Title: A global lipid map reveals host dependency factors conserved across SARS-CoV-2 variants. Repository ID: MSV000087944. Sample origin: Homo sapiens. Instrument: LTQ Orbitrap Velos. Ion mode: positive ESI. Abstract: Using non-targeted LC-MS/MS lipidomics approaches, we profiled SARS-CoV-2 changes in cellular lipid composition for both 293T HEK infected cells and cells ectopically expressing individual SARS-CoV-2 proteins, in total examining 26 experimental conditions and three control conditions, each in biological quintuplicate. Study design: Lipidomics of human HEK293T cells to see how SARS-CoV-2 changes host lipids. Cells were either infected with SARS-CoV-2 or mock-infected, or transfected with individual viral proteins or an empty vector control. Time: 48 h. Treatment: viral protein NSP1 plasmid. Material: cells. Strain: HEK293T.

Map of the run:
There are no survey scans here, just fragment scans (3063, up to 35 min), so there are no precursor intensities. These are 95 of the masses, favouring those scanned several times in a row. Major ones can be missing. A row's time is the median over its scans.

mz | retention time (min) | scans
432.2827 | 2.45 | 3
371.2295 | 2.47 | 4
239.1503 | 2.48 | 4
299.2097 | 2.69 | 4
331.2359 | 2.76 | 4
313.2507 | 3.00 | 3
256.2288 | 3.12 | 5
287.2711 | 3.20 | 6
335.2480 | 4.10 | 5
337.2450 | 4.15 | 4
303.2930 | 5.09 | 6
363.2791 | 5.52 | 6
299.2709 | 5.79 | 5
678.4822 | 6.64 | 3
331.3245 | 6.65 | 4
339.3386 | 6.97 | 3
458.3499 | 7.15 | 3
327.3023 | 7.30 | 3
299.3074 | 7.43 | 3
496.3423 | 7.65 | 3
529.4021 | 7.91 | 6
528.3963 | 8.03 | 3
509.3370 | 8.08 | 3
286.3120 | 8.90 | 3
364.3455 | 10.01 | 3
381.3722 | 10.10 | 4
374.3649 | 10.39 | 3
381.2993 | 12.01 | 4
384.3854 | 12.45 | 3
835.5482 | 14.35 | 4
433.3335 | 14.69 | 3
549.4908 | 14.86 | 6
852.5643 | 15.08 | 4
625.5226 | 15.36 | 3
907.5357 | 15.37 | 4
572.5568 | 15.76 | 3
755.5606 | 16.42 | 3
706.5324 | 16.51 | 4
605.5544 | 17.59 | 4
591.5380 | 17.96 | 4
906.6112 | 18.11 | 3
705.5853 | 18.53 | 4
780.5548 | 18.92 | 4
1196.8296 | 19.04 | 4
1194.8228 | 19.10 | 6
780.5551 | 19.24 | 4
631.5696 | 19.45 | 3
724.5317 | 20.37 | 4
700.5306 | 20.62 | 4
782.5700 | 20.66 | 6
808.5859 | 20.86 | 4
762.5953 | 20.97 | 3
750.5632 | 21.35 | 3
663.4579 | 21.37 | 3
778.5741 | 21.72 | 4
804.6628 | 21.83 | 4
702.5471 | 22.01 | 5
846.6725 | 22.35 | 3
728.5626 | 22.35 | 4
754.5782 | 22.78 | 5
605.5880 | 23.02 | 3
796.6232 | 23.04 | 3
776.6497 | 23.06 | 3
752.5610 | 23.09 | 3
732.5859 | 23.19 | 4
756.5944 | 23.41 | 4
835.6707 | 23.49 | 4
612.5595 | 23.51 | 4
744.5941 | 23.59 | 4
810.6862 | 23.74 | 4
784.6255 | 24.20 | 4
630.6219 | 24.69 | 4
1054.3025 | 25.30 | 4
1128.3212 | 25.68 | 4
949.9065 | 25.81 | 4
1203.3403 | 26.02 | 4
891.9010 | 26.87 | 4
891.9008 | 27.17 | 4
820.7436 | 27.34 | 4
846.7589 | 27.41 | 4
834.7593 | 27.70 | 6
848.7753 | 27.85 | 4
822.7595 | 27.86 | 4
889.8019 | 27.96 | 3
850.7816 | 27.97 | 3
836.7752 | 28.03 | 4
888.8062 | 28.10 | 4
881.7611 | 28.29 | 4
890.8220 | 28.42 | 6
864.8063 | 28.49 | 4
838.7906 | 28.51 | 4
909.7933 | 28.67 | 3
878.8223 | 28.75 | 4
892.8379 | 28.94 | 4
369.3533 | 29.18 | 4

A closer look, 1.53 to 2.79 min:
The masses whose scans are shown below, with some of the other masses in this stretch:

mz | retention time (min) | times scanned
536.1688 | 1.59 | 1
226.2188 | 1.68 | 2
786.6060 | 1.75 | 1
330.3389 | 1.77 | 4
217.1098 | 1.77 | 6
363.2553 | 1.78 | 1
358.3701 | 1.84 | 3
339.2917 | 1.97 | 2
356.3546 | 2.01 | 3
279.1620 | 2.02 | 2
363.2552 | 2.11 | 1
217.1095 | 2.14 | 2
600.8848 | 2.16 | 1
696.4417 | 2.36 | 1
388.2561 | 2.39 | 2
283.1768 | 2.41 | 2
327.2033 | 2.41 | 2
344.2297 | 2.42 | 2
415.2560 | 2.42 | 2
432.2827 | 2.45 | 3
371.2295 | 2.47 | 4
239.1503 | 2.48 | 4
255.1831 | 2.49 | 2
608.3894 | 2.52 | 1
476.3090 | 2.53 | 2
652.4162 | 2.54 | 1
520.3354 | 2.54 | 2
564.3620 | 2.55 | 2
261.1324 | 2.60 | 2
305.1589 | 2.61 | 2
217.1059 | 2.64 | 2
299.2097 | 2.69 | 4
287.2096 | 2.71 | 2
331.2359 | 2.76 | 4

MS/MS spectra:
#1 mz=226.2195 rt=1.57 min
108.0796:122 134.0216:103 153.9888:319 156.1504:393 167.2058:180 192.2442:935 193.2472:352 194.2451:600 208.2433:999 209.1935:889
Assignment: Mass differences fit NH3 to 209.1935. No confident formula. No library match.

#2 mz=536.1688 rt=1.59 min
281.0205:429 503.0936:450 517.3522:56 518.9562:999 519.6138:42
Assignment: Likely siloxane background ion. This scan alone may not settle the call. (p = 0.93)

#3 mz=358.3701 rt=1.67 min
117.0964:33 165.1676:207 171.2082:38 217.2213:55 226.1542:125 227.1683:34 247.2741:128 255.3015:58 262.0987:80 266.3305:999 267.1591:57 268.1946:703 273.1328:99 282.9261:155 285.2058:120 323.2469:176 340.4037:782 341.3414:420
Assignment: Tentative composition C22H48NO2+. Some main peaks are unassigned, so the spectrum may be mixed.

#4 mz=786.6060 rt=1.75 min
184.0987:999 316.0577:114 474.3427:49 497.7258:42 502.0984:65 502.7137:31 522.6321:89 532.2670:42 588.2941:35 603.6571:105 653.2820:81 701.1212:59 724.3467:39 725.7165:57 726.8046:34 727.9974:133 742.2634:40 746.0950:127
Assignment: A weak lead: PC 36:2, C44H85NO8P, [M]+. (p = 0.60).
Fragment ions: 184.0987: C9H14NO3+

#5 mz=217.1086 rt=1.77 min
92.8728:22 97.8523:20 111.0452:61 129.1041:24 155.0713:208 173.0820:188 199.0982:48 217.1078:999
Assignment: Formula C10H16O5 ([M+H]+), rings plus double bonds: 3. No structure assigned.
Fragment ions: 217.1078: C10H17O5+ precursor; 199.0982: C10H15O4+ loss of H2O; 173.0820: C8H13O4+ loss of C2H4O; 155.0713: C8H11O3+ loss of C2H6O2; 111.0452: C6H7O2+ loss of C4H10O3

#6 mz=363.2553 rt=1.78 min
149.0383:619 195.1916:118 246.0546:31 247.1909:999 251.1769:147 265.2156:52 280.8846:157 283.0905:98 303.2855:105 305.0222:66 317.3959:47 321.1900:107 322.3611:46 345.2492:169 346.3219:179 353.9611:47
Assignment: Ion formula C22H35O4+; adduct and structure open. This scan alone may not settle the call.

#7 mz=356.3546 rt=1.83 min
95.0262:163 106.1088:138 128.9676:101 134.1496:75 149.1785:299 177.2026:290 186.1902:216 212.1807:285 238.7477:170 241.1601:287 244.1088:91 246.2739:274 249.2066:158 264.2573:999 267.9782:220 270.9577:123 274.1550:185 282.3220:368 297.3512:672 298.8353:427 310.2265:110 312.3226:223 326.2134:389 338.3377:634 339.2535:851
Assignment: Tentative composition C22H46NO2+. This scan alone may not settle the call. Some main peaks are unassigned, so the spectrum may be mixed.

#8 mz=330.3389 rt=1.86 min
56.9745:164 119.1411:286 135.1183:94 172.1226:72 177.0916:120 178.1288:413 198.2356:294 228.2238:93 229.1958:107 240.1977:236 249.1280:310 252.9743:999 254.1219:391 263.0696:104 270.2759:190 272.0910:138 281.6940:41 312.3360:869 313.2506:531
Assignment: Tentative composition C20H44NO2+. This scan alone may not settle the call. Some main peaks are unassigned, so the spectrum may be mixed.

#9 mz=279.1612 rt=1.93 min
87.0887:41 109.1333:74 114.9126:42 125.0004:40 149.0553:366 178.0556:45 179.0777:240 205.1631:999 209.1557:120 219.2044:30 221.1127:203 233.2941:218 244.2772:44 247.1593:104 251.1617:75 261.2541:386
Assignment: Tentative composition C16H23O4+. This scan alone may not settle the call. Some main peaks are unassigned, so the spectrum may be mixed.

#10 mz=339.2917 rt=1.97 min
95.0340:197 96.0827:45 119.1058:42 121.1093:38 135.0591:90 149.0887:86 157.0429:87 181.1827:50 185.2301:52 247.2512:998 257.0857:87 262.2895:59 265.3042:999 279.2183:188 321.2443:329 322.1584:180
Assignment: Tentative composition C21H39O3+. This scan alone may not settle the call. Some main peaks are unassigned, so the spectrum may be mixed.

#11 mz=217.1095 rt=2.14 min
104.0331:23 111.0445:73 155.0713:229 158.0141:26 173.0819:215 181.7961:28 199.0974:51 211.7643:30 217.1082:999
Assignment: Fragments with one fitting formula: 173.0819 C8H13O4+, 155.0713 C8H11O3+. No confident formula. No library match.

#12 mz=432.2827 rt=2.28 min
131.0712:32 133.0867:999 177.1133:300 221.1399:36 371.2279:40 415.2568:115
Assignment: [M+NH4]+ of C18H38O10: Nonaethylene glycol, OCCOCCOCCOCCOCCOCCOCCOCCOCCO. (p = 0.92).
Structure candidates for C18H38O10 [M+NH4]+, most likely first: 0.92 Nonaethylene glycol, OCCOCCOCCOCCOCCOCCOCCOCCOCCO; 0.08 none of these
Fragment ions: 415.2568: C18H39O10+ loss of NH3; 177.1133: C8H17O4+; 133.0867: C6H13O3+

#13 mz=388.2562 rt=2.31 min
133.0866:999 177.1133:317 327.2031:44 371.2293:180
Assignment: [M+NH4]+ of C16H34O9: Octaethylene glycol, OCCOCCOCCOCCOCCOCCOCCOCCO. (p = 0.91). Class: Organooxygen compounds.
Structure candidates for C16H34O9 [M+NH4]+, most likely first: 0.91 Octaethylene glycol, OCCOCCOCCOCCOCCOCCOCCOCCO; 0.09 none of these
Fragment ions: 371.2293: C16H35O9+ loss of NH3; 327.2031: C14H31O8+ loss of C2H7NO; 177.1133: C8H17O4+; 133.0866: C6H13O3+

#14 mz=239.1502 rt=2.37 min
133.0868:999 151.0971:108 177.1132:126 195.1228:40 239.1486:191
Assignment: [M+H]+ of C10H22O6: pentaethylene glycol, OCCOCCOCCOCCOCCO. (p = 0.93). Class: Organooxygen compounds.
Structure candidates for C10H22O6 [M+H]+, most likely first: 0.93 pentaethylene glycol, OCCOCCOCCOCCOCCO; 0.07 none of these
Fragment ions: 239.1486: C10H23O6+ precursor; 177.1132: C8H17O4+ loss of C2H6O2; 151.0971: C6H15O4+ loss of C4H8O2; 133.0868: C6H13O3+ loss of C4H10O3

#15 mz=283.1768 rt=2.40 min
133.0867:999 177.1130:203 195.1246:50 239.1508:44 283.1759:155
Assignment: [M+H]+ of C12H26O7: Hexaethylene glycol, OCCOCCOCCOCCOCCOCCO. (p = 0.96).
Structure candidates for C12H26O7 [M+H]+, most likely first: 0.96 Hexaethylene glycol, OCCOCCOCCOCCOCCOCCO; 0.04 none of these
Fragment ions: 283.1759: C12H27O7+ precursor; 239.1508: C10H23O6+ loss of C2H4O; 195.1246: C8H19O5+ loss of C4H8O2; 177.1130: C8H17O4+ loss of C4H10O3; 133.0867: C6H13O3+ loss of C6H14O4

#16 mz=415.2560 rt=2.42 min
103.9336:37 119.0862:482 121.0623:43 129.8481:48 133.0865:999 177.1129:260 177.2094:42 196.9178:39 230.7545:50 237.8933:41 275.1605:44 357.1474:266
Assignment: Comes out with scan 12, and the two masses fit one molecule, C18H38O10, as [M+NH4]+ there and [M+H]+ here. [M+H]+ of C18H38O10, probably Nonaethylene glycol, OCCOCCOCCOCCOCCOCCOCCOCCOCCO. (p = 0.77).
Structure candidates for C18H38O10 [M+H]+, most likely first: 0.77 Nonaethylene glycol, OCCOCCOCCOCCOCCOCCOCCOCCOCCO; 0.23 none of these
Fragment ions: 177.1129: C8H17O4+; 133.0865: C6H13O3+; 119.0862: C9H11+

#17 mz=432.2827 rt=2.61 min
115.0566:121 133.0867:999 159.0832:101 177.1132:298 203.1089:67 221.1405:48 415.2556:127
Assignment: [M+NH4]+ of C18H38O10: Nonaethylene glycol, OCCOCCOCCOCCOCCOCCOCCOCCOCCO. (p = 0.90). Class: Organooxygen compounds.
Structure candidates for C18H38O10 [M+NH4]+, most likely first: 0.90 Nonaethylene glycol, OCCOCCOCCOCCOCCOCCOCCOCCOCCO; 0.10 none of these
Fragment ions: 415.2556: C18H39O10+ loss of NH3; 221.1405: C10H21O5+; 177.1132: C8H17O4+; 133.0867: C6H13O3+

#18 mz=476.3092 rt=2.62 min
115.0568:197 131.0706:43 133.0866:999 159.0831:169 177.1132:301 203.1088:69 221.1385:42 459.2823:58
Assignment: [M+NH4]+ of C20H42O11: decaethylene glycol, OCCOCCOCCOCCOCCOCCOCCOCCOCCOCCO. (p = 0.91). Class: Organooxygen compounds.
Structure candidates for C20H42O11 [M+NH4]+, most likely first: 0.91 decaethylene glycol, OCCOCCOCCOCCOCCOCCOCCOCCOCCOCCO; 0.09 none of these
Fragment ions: 459.2823: C20H43O11+ loss of NH3; 203.1088: C13H15O2+; 177.1132: C8H17O4+; 133.0866: C6H13O3+; 131.0706: C6H11O3+

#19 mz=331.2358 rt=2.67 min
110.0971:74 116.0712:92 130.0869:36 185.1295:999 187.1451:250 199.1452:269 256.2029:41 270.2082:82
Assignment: Level 4: C15H30N4O4 | [M+H]+.
Fragment ions: 256.2029: C13H26N3O2+ loss of C2H5NO2; 199.1452: C10H19N2O2+ loss of C5H12N2O2; 187.1451: C9H19N2O2+ loss of C6H12N2O2; 185.1295: C9H17N2O2+ loss of C6H14N2O2; 116.0712: C5H10NO2+; 110.0971: C7H12N+

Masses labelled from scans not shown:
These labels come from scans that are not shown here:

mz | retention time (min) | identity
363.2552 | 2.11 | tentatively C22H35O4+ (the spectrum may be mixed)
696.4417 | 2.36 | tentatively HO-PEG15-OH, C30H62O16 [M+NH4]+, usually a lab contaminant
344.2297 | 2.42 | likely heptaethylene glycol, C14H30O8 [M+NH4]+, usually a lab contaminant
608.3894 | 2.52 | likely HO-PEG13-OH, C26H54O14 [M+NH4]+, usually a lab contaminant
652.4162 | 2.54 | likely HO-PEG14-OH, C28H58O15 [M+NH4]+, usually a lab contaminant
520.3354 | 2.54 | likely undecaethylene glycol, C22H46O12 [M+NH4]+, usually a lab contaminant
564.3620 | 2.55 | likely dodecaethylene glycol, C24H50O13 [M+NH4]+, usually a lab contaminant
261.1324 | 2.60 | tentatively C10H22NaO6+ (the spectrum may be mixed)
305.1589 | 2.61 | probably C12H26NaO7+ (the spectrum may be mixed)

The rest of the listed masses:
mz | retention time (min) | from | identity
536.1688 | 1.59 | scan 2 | probably a siloxane background ion
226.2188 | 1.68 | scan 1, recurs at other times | no label (perhaps background, or a peak's tail)
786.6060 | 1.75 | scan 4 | tentatively PC 36:2, C44H85NO8P [M]+
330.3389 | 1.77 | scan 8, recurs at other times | tentatively C20H44NO2+ (the spectrum may be mixed) (perhaps background, or a peak's tail)
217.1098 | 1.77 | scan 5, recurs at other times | probably C10H16O5 [M+H]+ (perhaps background, or a peak's tail)
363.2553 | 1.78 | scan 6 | probably C22H35O4+
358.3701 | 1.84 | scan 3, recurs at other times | tentatively C22H48NO2+ (the spectrum may be mixed) (perhaps background, or a peak's tail)
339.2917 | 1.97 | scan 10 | tentatively C21H39O3+ (the spectrum may be mixed)
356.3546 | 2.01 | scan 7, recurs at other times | tentatively C22H46NO2+ (the spectrum may be mixed) (perhaps background, or a peak's tail)
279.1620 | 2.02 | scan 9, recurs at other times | tentatively C16H23O4+ (the spectrum may be mixed) (perhaps background, or a peak's tail)
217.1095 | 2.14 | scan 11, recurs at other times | no label (perhaps background, or a peak's tail)
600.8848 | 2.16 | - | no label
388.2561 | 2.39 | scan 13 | Octaethylene glycol, C16H34O9 [M+NH4]+, usually a lab contaminant
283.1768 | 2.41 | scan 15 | Hexaethylene glycol, C12H26O7 [M+H]+, usually a lab contaminant
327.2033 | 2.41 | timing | probably [M+H]+ of the molecule that gives 344.2297 (likely heptaethylene glycol), usually a lab contaminant
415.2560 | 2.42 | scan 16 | likely Nonaethylene glycol, C18H38O10 [M+H]+, usually a lab contaminant
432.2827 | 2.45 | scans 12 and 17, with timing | probably [M+NH4]+ of the molecule that gives 415.2560 (likely Nonaethylene glycol), usually a lab contaminant
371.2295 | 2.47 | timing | probably [M+H]+ of the molecule that gives 388.2561 (Octaethylene glycol), usually a lab contaminant
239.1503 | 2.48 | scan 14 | pentaethylene glycol, C10H22O6 [M+H]+, usually a lab contaminant
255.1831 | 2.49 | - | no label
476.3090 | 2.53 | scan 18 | decaethylene glycol, C20H42O11 [M+NH4]+, usually a lab contaminant
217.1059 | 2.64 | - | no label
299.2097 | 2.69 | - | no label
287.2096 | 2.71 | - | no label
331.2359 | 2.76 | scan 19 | probably C15H30N4O4 [M+H]+

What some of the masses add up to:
- At 2.39 min, 2 masses probably come from one molecule, Octaethylene glycol (C16H34O9), usually a lab contaminant: 388.2561 [M+NH4]+ and 371.2295 [M+H]+.
- At 2.42 min, 2 masses probably come from one molecule, likely heptaethylene glycol (C14H30O8), usually a lab contaminant: 344.2297 [M+NH4]+ and 327.2033 [M+H]+.
- At 2.42 min, 2 masses probably come from one molecule, likely Nonaethylene glycol (C18H38O10), usually a lab contaminant: 415.2560 [M+H]+ and 432.2827 [M+NH4]+.